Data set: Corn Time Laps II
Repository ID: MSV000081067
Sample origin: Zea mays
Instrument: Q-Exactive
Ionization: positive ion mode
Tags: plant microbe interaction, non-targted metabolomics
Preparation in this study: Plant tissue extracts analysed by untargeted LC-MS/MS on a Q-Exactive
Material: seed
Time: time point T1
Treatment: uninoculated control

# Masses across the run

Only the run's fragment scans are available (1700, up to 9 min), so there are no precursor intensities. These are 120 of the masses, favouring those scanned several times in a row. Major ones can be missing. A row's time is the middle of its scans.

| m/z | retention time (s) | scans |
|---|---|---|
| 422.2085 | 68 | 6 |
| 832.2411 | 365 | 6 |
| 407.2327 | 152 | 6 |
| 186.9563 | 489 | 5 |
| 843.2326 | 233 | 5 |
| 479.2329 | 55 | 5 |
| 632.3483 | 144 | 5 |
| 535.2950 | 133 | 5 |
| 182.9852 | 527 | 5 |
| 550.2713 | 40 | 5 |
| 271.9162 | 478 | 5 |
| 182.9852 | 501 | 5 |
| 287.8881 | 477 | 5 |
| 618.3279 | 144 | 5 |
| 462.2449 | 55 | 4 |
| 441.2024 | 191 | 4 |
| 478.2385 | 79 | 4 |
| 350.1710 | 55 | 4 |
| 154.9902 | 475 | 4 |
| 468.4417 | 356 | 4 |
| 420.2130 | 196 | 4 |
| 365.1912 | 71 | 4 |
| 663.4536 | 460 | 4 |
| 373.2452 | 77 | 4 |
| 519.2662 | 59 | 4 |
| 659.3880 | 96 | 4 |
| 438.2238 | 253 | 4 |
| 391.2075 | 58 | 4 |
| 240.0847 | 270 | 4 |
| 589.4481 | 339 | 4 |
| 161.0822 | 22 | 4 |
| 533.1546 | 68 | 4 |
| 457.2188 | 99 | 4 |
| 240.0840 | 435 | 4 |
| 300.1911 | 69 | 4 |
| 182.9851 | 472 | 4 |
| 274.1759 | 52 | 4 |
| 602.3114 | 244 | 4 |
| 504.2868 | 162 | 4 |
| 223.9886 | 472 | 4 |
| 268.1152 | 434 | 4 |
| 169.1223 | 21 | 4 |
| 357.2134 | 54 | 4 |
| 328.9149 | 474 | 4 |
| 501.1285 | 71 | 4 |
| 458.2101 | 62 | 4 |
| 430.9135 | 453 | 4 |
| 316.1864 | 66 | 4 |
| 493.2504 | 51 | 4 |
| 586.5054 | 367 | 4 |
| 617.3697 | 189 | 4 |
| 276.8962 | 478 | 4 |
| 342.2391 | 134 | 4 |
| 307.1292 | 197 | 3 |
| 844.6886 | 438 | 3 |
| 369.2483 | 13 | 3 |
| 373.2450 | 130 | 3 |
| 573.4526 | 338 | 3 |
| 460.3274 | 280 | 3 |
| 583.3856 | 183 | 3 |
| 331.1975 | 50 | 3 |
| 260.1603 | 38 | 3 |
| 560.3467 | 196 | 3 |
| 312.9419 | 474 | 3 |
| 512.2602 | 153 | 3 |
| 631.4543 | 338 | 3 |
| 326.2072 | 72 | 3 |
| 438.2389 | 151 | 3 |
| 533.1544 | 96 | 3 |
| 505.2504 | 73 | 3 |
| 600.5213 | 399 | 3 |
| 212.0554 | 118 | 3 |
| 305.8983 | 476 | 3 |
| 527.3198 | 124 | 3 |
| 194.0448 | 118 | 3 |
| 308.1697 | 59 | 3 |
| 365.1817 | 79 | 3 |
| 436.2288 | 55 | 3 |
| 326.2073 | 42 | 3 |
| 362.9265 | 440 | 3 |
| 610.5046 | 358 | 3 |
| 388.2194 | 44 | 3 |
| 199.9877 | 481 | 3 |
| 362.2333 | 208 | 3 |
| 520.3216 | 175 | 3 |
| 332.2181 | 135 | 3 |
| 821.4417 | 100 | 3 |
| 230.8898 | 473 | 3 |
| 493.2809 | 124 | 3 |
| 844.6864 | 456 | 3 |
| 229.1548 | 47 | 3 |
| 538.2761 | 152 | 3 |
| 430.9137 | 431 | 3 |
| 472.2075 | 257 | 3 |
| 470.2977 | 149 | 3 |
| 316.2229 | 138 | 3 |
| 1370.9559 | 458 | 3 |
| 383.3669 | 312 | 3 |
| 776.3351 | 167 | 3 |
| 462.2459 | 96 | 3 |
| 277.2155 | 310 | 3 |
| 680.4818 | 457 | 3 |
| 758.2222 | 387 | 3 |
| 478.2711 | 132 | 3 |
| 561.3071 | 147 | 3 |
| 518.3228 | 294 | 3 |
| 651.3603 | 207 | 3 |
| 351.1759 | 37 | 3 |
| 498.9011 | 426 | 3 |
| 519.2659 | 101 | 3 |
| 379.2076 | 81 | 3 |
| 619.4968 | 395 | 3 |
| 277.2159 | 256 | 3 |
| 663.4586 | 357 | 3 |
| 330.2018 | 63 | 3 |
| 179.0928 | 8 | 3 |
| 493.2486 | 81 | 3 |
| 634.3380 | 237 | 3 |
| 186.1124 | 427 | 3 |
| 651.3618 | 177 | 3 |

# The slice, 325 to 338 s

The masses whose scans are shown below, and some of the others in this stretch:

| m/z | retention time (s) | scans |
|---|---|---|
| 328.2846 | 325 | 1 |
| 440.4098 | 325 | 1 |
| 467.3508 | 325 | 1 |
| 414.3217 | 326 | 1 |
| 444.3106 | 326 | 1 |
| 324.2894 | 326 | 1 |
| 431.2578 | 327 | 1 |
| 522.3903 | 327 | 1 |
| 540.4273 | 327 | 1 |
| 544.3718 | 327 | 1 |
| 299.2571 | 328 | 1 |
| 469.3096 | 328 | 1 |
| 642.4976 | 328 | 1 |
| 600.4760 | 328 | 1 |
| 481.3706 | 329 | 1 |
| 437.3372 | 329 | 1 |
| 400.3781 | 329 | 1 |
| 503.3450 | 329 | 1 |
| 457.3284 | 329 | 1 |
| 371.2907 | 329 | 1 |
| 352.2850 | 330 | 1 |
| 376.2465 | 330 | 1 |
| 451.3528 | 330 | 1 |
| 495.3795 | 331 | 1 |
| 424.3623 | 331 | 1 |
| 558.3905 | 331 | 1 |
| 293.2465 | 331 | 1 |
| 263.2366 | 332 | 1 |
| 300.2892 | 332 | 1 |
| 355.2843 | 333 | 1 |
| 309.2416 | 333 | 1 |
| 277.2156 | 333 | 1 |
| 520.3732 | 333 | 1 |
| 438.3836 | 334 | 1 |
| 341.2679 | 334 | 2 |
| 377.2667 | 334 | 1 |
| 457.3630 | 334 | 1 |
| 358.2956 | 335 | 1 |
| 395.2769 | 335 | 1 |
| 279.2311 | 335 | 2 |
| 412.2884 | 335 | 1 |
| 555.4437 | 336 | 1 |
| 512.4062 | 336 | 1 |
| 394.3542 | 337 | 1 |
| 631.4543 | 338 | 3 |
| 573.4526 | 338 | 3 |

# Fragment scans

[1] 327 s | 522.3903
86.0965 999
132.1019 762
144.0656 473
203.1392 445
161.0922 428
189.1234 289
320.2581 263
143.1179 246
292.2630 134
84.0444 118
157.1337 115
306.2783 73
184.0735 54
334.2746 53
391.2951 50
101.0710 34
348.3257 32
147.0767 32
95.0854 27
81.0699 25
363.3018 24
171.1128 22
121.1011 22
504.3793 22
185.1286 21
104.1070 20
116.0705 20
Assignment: Likely formula C29H51N3O5 ([M+H]+, ion C29H52N3O5+).
Peak formulas, by exact mass: 391.2951 C23H39N2O3+ | 334.2746 C21H36NO2+ | 320.2581 C20H34NO2+ | 306.2783 C20H36NO+ | 292.2630 C19H34NO+ | 203.1392 C9H19N2O3+ | 189.1234 C8H17N2O3+ | 161.0922 C6H13N2O3+ | 157.1337 C8H17N2O+ | 144.0656 C6H10NO3+ | 143.1179 C7H15N2O+ | 132.1019 C6H14NO2+ | 86.0965 C5H12N+ | 84.0444 C4H6NO+

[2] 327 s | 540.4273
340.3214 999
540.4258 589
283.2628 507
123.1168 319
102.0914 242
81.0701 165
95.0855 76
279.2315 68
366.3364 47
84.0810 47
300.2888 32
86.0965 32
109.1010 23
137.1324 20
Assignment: Likely formula C31H57NO6 ([M+H]+, ion C31H58NO6+).
Possible structures for C31H57NO6 [M+H]+ (probability): CCCCCCCCCCCCCCCC(=O)OCCN1C(C)(C)CC(OC(=O)CCC(=O)O)CC1(C)C (in silico) (23%) | something else (77%)
Peak formulas, by exact mass: 540.4258 C31H58NO6+ precursor | 366.3364 C23H44NO2+ | 340.3214 C21H42NO2+ | 283.2628 C18H35O2+ | 279.2315 C18H31O2+ | 123.1168 C9H15+ | 102.0914 C5H12NO+ | 95.0855 C7H11+ | 84.0810 C5H10N+ | 81.0701 C6H9+

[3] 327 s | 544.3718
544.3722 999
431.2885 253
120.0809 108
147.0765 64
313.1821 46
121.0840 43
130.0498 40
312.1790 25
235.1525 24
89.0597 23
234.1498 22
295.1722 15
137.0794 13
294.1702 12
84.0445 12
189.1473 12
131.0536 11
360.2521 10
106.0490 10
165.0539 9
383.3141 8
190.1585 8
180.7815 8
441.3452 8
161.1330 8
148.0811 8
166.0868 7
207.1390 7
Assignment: Appears at about the same time as scan 1, and together they fit one molecule, C29H51N3O5, as [M+H]+ there and [M+Na]+ here. That would make the ion C29H51N3NaO5+.
Peak formulas, by exact mass: 544.3722 C29H51N3NaO5+ precursor | 294.1702 C16H24NO4+ | 234.1498 C14H20NO2+ | 147.0765 C5H11N2O3+ | 130.0498 C5H8NO3+ | 120.0809 C8H10N+ | 84.0445 C4H6NO+

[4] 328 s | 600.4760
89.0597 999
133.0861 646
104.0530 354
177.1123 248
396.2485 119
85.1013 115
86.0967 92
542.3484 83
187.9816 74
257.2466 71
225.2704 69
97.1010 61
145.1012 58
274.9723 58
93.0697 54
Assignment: Small ions: 145.1012 C11H13+, 133.0861 C6H13O3+, 97.1010 C7H13+, 93.0697 C7H9+, 89.0597 C4H9O2+, 86.0967 C5H12N+, 85.1013 C6H13+. Formula: undetermined. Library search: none.

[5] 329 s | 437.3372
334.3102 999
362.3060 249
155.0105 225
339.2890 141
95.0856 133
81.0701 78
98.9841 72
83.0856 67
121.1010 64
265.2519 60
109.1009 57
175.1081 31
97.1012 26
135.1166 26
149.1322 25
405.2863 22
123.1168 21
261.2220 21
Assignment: Likely formula C25H44N2O4 ([M+H]+, ion C25H45N2O4+). Class: Carboxylic acids and derivatives.
Possible structures for C25H44N2O4 [M+H]+ (probability): CCCCCC=CCC=CCCCCCCCC(=O)NC(C(=O)NCC(=O)O)C(C)C (in silico) (15%) | something else (85%)
Peak formulas, by exact mass: 362.3060 C23H40NO2+ | 339.2890 C21H39O3+ | 334.3102 C22H40NO+ | 265.2519 C18H33O+ | 121.1010 C9H13+ | 109.1009 C8H13+ | 95.0856 C7H11+ | 83.0856 C6H11+ | 81.0701 C6H9+

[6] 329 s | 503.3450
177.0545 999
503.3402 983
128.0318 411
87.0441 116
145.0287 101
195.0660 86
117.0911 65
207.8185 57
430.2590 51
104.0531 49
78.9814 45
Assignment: Small ions: 117.0911 C6H13O2+, 87.0441 C4H7O2+. Formula: undetermined. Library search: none.

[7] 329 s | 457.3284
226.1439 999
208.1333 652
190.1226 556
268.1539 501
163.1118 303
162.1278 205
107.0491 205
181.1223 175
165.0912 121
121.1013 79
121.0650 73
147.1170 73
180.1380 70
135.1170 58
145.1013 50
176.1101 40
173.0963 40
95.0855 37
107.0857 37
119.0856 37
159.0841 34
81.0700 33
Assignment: Small ions: 162.1278 C11H16N+, 147.1170 C11H15+, 145.1013 C11H13+, 135.1170 C10H15+, 121.1013 C9H13+, 121.0650 C8H9O+. Ranked ion formulas (unconfirmed): C24H45N2O6+ 0.22. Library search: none.

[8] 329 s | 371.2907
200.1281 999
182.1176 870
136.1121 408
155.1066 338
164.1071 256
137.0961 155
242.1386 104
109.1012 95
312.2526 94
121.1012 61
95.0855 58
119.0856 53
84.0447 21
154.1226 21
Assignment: Composition C20H39N2O4+; not identified further. Class: Fatty Acyls.
Peak formulas, by exact mass: 312.2526 C18H34NO3+ | 242.1386 C12H20NO4+ | 200.1281 C10H18NO3+ | 182.1176 C10H16NO2+ | 164.1071 C10H14NO+ | 155.1066 C9H15O2+ | 137.0961 C9H13O+ | 136.1121 C9H14N+ | 121.1012 C9H13+ | 119.0856 C9H11+ | 109.1012 C8H13+ | 95.0855 C7H11+

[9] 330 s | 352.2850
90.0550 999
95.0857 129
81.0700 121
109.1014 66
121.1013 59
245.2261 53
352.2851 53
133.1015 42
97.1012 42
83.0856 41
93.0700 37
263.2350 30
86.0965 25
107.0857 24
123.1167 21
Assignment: FA 18:2 amide of alanine, C21H37NO3, [M+H]+ (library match).
Peak formulas, by exact mass: 352.2851 C21H38NO3+ precursor | 245.2261 C18H29+ | 133.1015 C10H13+ | 123.1167 C9H15+ | 121.1013 C9H13+ | 109.1014 C8H13+ | 107.0857 C8H11+ | 97.1012 C7H13+ | 95.0857 C7H11+ | 93.0700 C7H9+ | 90.0550 C3H8NO2+ | 86.0965 C5H12N+ | 83.0856 C6H11+ | 81.0700 C6H9+

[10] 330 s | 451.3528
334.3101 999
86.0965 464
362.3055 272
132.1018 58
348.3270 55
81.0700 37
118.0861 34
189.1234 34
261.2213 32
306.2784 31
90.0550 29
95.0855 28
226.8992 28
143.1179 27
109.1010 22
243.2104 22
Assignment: Likely formula C26H46N2O4 ([M+H]+, ion C26H47N2O4+).
Peak formulas, by exact mass: 362.3055 C23H40NO2+ | 348.3270 C23H42NO+ | 334.3101 C22H40NO+ | 132.1018 C6H14NO2+ | 86.0965 C5H12N+

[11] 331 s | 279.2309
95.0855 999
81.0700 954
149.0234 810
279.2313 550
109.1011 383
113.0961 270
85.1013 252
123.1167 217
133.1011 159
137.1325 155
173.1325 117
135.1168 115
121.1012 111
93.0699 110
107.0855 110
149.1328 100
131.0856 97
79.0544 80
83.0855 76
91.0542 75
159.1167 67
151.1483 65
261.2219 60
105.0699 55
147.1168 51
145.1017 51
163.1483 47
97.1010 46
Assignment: Probably FA 18:3, C18H30O2, as [M+H]+.
Peak formulas, by exact mass: 279.2313 C18H31O2+ precursor | 261.2219 C18H29O+ | 163.1483 C12H19+ | 151.1483 C11H19+ | 149.1328 C11H17+ | 147.1168 C11H15+ | 145.1017 C11H13+ | 137.1325 C10H17+ | 135.1168 C10H15+ | 133.1011 C10H13+ | 131.0856 C10H11+ | 123.1167 C9H15+ | 121.1012 C9H13+ | 113.0961 C7H13O+ | 109.1011 C8H13+ | 107.0855 C8H11+ | 105.0699 C8H9+ | 97.1010 C7H13+ | 95.0855 C7H11+ | 93.0699 C7H9+ | 91.0542 C7H7+ | 85.1013 C6H13+ | 83.0855 C6H11+ | 81.0700 C6H9+ | 79.0544 C6H7+

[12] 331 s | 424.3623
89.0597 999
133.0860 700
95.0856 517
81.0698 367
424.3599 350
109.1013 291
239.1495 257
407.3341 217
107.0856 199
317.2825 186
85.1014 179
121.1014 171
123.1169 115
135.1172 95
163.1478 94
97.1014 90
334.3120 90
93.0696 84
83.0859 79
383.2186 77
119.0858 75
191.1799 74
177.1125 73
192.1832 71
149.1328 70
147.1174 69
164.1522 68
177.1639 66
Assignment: Likely Laureth-5, CCCCCCCCCCCCOCCOCCOCCOCCOCCO or a close isomer (C22H46O6, [M+NH4]+).
Possible structures for C22H46O6 [M+NH4]+ (probability): Laureth-5, CCCCCCCCCCCCOCCOCCOCCOCCOCCO (18%) | CCCCCCCCCCC(C)OCCOCCOCCOCCOCCO (8%) | CCCCCCCCCC(CC)OCCOCCOCCOCCOCCO (5%) | something else (69%)
Peak formulas, by exact mass: 424.3599 C22H50NO6+ precursor | 334.3120 C22H40NO+ | 239.1495 C10H23O6+ | 191.1799 C14H23+ | 177.1639 C13H21+ | 163.1478 C12H19+ | 149.1328 C11H17+ | 147.1174 C11H15+ | 135.1172 C10H15+ | 123.1169 C9H15+ | 121.1014 C9H13+ | 119.0858 C9H11+ | 109.1013 C8H13+ | 107.0856 C8H11+ | 97.1014 C7H13+ | 95.0856 C7H11+ | 93.0696 C7H9+ | 85.1014 C6H13+ | 83.0859 C6H11+ | 81.0698 C6H9+

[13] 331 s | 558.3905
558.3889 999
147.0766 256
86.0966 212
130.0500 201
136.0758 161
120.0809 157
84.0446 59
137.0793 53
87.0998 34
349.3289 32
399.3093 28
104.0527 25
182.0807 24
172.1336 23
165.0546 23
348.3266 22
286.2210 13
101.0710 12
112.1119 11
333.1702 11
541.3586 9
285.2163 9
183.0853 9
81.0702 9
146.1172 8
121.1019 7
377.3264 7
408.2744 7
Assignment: Likely formula C32H51N3O5 ([M+H]+, ion C32H52N3O5+).
Possible structures for C32H51N3O5 [M+H]+ (probability): CCCCCCCCC=CCCCCCCCC(=O)NC(Cc1ccccc1)C(=O)NC(CCC(N)=O)C(=O)O (in silico) (9%) | CCCCCCCCC=CCCCCCCCC(=O)NC(CCC(N)=O)C(=O)NC(Cc1ccccc1)C(=O)O (in silico) (6%) | something else (85%)
Peak formulas, by exact mass: 558.3889 C32H52N3O5+ precursor | 348.3266 C23H42NO+ | 333.1702 C19H25O5+ | 182.0807 C9H12NO3+ | 172.1336 C9H18NO2+ | 165.0546 C9H9O3+ | 147.0766 C5H11N2O3+ | 136.0758 C8H10NO+ | 130.0500 C5H8NO3+ | 120.0809 C8H10N+ | 112.1119 C7H14N+ | 101.0710 C4H9N2O+ | 86.0966 C5H12N+ | 84.0446 C4H6NO+

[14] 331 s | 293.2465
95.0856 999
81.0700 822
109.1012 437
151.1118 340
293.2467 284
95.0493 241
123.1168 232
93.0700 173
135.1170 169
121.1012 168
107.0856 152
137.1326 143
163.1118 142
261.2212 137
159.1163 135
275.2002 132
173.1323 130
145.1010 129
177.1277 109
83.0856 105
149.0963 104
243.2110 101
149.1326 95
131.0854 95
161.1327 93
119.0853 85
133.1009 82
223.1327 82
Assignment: Tentatively the lipid FA 18:3 methyl ester (C19H32O2, [M+H]+).
Peak formulas, by exact mass: 293.2467 C19H33O2+ precursor | 261.2212 C18H29O+ | 243.2110 C18H27+ | 177.1277 C12H17O+ | 163.1118 C11H15O+ | 161.1327 C12H17+ | 159.1163 C12H15+ | 151.1118 C10H15O+ | 149.1326 C11H17+ | 149.0963 C10H13O+ | 145.1010 C11H13+ | 137.1326 C10H17+ | 135.1170 C10H15+ | 133.1009 C10H13+ | 131.0854 C10H11+ | 123.1168 C9H15+ | 121.1012 C9H13+ | 119.0853 C9H11+ | 109.1012 C8H13+ | 107.0856 C8H11+ | 95.0856 C7H11+ | 95.0493 C6H7O+ | 93.0700 C7H9+ | 83.0856 C6H11+ | 81.0700 C6H9+

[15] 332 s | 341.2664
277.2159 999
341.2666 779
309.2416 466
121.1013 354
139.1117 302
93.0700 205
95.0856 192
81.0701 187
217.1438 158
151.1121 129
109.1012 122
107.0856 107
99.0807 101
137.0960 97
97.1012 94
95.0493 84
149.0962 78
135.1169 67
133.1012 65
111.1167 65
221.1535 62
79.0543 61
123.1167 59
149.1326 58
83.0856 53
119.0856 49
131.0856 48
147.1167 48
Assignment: Likely formula C20H36O4 ([M+H]+, ion C20H37O4+). A better scan would help confirm this.
Peak formulas, by exact mass: 341.2666 C20H37O4+ precursor | 309.2416 C19H33O3+ | 277.2159 C18H29O2+ | 217.1438 C11H21O4+ | 151.1121 C10H15O+ | 149.1326 C11H17+ | 149.0962 C10H13O+ | 147.1167 C11H15+ | 139.1117 C9H15O+ | 137.0960 C9H13O+ | 135.1169 C10H15+ | 133.1012 C10H13+ | 131.0856 C10H11+ | 123.1167 C9H15+ | 121.1013 C9H13+ | 119.0856 C9H11+ | 111.1167 C8H15+ | 109.1012 C8H13+ | 107.0856 C8H11+ | 99.0807 C6H11O+ | 97.1012 C7H13+ | 95.0856 C7H11+ | 95.0493 C6H7O+ | 93.0700 C7H9+ | 83.0856 C6H11+ | 81.0701 C6H9+ | 79.0543 C6H7+

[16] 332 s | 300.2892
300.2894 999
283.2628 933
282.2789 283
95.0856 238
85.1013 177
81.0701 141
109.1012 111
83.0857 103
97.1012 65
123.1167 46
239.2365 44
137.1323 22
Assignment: Composition C18H38NO2+; not identified further. Class: Organonitrogen compounds.
Peak formulas, by exact mass: 300.2894 C18H38NO2+ precursor | 283.2628 C18H35O2+ | 282.2789 C18H36NO+ | 239.2365 C16H31O+ | 123.1167 C9H15+ | 109.1012 C8H13+ | 97.1012 C7H13+ | 95.0856 C7H11+ | 85.1013 C6H13+ | 83.0857 C6H11+ | 81.0701 C6H9+

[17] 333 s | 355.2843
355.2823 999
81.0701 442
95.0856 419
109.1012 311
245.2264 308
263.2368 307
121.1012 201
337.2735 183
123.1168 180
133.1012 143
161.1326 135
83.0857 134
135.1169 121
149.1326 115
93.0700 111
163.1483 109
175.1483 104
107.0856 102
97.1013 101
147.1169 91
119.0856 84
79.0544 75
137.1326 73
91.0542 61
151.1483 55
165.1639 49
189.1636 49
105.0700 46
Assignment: Likely formula C21H38O4 ([M+H]+, ion C21H39O4+).
Peak formulas, by exact mass: 355.2823 C21H39O4+ precursor | 337.2735 C21H37O3+ | 263.2368 C18H31O+ | 245.2264 C18H29+ | 189.1636 C14H21+ | 175.1483 C13H19+ | 165.1639 C12H21+ | 163.1483 C12H19+ | 161.1326 C12H17+ | 151.1483 C11H19+ | 149.1326 C11H17+ | 147.1169 C11H15+ | 137.1326 C10H17+ | 135.1169 C10H15+ | 133.1012 C10H13+ | 123.1168 C9H15+ | 121.1012 C9H13+ | 119.0856 C9H11+ | 109.1012 C8H13+ | 107.0856 C8H11+ | 105.0700 C8H9+ | 97.1013 C7H13+ | 95.0856 C7H11+ | 93.0700 C7H9+ | 91.0542 C7H7+ | 83.0857 C6H11+ | 81.0701 C6H9+ | 79.0544 C6H7+

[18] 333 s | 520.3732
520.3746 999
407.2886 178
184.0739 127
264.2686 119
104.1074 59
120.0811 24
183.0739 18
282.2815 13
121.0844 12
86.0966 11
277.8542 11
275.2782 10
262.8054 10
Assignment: Small ions: 120.0811 C8H10N+, 104.1074 C5H14NO+, 86.0966 C5H12N+. Formula: undetermined. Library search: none.

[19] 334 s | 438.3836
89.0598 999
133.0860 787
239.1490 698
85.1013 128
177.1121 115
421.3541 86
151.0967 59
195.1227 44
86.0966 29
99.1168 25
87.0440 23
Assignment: Small ions: 133.0860 C6H13O3+, 89.0598 C4H9O2+, 85.1013 C6H13+. Formula: undetermined. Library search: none.

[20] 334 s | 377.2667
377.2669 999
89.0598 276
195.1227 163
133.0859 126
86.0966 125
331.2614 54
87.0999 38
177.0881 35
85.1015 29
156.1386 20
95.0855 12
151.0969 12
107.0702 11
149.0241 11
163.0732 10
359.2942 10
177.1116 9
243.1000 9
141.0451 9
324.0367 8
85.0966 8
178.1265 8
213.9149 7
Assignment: Elutes with scan 17, and together they fit one molecule, C21H38O4, as [M+H]+ there and [M+Na]+ here. From this scan alone: Mass differences fit CH2O2 to 331.2614. Small ions: 156.1386 C9H18NO+, 89.0598 C4H9O2+, 86.0966 C5H12N+, 85.1015 C6H13+. Formula: undetermined. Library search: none.

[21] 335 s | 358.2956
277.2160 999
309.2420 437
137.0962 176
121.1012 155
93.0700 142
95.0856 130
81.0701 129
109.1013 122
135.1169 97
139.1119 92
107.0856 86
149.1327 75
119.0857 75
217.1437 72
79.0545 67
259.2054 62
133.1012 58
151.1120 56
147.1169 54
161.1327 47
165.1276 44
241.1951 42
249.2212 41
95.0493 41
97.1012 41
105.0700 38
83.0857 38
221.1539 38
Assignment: Appears at about the same time as scan 15, and together they fit one molecule, C20H36O4, as [M+H]+ there and [M+NH4]+ here. The ion is then C20H40NO4+.
Peak formulas, by exact mass: 309.2420 C19H33O3+ | 277.2160 C18H29O2+ | 259.2054 C18H27O+ | 249.2212 C17H29O+ | 241.1951 C18H25+ | 217.1437 C11H21O4+ | 165.1276 C11H17O+ | 161.1327 C12H17+ | 151.1120 C10H15O+ | 149.1327 C11H17+ | 147.1169 C11H15+ | 139.1119 C9H15O+ | 137.0962 C9H13O+ | 135.1169 C10H15+ | 133.1012 C10H13+ | 121.1012 C9H13+ | 119.0857 C9H11+ | 109.1013 C8H13+ | 107.0856 C8H11+ | 97.1012 C7H13+ | 95.0856 C7H11+ | 95.0493 C6H7O+ | 93.0700 C7H9+ | 81.0701 C6H9+ | 79.0545 C6H7+

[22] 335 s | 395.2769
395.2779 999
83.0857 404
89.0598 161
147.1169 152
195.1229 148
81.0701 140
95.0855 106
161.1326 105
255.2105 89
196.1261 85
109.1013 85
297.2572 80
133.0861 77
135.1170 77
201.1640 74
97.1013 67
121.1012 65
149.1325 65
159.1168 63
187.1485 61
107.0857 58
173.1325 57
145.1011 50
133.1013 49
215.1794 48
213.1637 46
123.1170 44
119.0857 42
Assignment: Likely formula C21H40O5 ([M+Na]+, ion C21H40NaO5+). A better scan would help confirm this.
Peak formulas, by exact mass: 395.2779 C21H40NaO5+ precursor | 255.2105 C19H27+ | 215.1794 C16H23+ | 213.1637 C16H21+ | 201.1640 C15H21+ | 195.1229 C8H19O5+ | 187.1485 C14H19+ | 173.1325 C13H17+ | 161.1326 C12H17+ | 159.1168 C12H15+ | 149.1325 C11H17+ | 147.1169 C11H15+ | 145.1011 C11H13+ | 135.1170 C10H15+ | 133.1013 C10H13+ | 123.1170 C9H15+ | 121.1012 C9H13+ | 119.0857 C9H11+ | 109.1013 C8H13+ | 107.0857 C8H11+ | 97.1013 C7H13+ | 95.0855 C7H11+ | 83.0857 C6H11+ | 81.0701 C6H9+

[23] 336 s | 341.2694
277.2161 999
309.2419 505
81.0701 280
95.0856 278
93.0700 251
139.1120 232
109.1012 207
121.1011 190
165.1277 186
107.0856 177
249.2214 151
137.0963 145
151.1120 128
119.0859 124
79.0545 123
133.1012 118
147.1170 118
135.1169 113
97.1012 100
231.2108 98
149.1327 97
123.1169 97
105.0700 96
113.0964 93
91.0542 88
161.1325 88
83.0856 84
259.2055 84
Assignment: Likely formula C20H36O4 ([M+H]+, ion C20H37O4+).
Peak formulas, by exact mass: 309.2419 C19H33O3+ | 277.2161 C18H29O2+ | 259.2055 C18H27O+ | 249.2214 C17H29O+ | 231.2108 C17H27+ | 165.1277 C11H17O+ | 161.1325 C12H17+ | 151.1120 C10H15O+ | 149.1327 C11H17+ | 147.1170 C11H15+ | 139.1120 C9H15O+ | 137.0963 C9H13O+ | 135.1169 C10H15+ | 133.1012 C10H13+ | 123.1169 C9H15+ | 121.1011 C9H13+ | 119.0859 C9H11+ | 113.0964 C7H13O+ | 109.1012 C8H13+ | 107.0856 C8H11+ | 105.0700 C8H9+ | 97.1012 C7H13+ | 95.0856 C7H11+ | 93.0700 C7H9+ | 91.0542 C7H7+ | 83.0856 C6H11+ | 81.0701 C6H9+ | 79.0545 C6H7+

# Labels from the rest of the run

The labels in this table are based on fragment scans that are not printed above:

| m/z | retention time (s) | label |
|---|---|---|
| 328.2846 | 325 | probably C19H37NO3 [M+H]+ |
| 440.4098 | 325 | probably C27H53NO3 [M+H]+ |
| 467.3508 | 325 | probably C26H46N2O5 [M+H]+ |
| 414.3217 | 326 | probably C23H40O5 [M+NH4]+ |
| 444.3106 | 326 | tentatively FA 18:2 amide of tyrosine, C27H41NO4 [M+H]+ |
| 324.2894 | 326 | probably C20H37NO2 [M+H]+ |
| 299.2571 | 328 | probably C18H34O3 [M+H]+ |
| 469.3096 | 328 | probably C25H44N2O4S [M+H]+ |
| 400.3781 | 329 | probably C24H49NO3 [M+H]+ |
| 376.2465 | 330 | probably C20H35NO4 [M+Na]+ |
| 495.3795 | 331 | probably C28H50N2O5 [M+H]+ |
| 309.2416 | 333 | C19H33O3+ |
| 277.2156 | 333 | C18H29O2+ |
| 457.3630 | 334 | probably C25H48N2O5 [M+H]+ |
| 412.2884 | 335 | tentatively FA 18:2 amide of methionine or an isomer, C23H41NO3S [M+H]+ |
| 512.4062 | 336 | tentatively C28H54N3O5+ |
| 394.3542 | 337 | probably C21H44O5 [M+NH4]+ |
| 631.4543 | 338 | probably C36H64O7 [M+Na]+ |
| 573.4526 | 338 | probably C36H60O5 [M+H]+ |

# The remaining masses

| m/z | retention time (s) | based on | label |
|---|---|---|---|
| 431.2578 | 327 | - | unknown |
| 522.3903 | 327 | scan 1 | probably C29H51N3O5 [M+H]+ |
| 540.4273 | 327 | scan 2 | probably C31H57NO6 [M+H]+ |
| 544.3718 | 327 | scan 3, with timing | probably [M+Na]+ of the molecule that gives 522.3903 (C29H51N3O5) |
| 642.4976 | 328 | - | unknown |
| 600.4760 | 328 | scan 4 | unknown |
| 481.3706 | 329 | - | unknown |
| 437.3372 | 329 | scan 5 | probably C25H44N2O4 [M+H]+ |
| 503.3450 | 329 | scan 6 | unknown |
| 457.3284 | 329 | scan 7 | unknown |
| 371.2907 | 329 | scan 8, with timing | probably [M+NH4]+ of the molecule that gives 376.2465 (C20H35NO4) |
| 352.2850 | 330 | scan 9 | putatively FA 18:2 amide of alanine, C21H37NO3 [M+H]+ |
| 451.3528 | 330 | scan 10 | probably C26H46N2O4 [M+H]+ |
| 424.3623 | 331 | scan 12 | likely Laureth-5 or an isomer, C22H46O6 [M+NH4]+, usually a lab contaminant |
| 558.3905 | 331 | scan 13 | probably C32H51N3O5 [M+H]+ |
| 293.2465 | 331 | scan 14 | tentatively FA 18:3 methyl ester, C19H32O2 [M+H]+ |
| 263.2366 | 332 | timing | probably [M+H-2H2O]+ of the molecule that gives 299.2571 (C18H34O3) |
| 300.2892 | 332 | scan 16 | C18H38NO2+ |
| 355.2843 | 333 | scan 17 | probably C21H38O4 [M+H]+ |
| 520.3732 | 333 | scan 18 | unknown |
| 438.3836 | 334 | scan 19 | unknown |
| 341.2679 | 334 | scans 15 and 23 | probably C20H36O4 [M+H]+ |
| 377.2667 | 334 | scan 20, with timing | probably [M+Na]+ of the molecule that gives 355.2843 (C21H38O4) |
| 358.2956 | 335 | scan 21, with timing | probably [M+NH4]+ of the molecule that gives 341.2679 (C20H36O4) |
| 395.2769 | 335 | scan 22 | probably C21H40O5 [M+Na]+ |
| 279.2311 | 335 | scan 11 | likely FA 18:3, C18H30O2 [M+H]+ |
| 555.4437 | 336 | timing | probably [M+H-H2O]+ of the molecule that gives 573.4526 (C36H60O5) |

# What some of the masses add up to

- At 327 s, 2 masses probably come from one molecule, C29H51N3O5: 522.3903 [M+H]+ and 544.3718 [M+Na]+.
- At 328 s, 2 masses probably come from one molecule, C18H34O3: 299.2571 [M+H]+ and 263.2366 [M+H-2H2O]+.
- At 330 s, 2 masses probably come from one molecule, C20H35NO4: 376.2465 [M+Na]+ and 371.2907 [M+NH4]+.
- At 333 s, 2 masses probably come from one molecule, C21H38O4: 355.2843 [M+H]+ and 377.2667 [M+Na]+.
- At 334 s, 2 masses probably come from one molecule, C20H36O4: 341.2679 [M+H]+ and 358.2956 [M+NH4]+.
- At 338 s, 2 masses probably come from one molecule, C36H60O5: 573.4526 [M+H]+ and 555.4437 [M+H-H2O]+.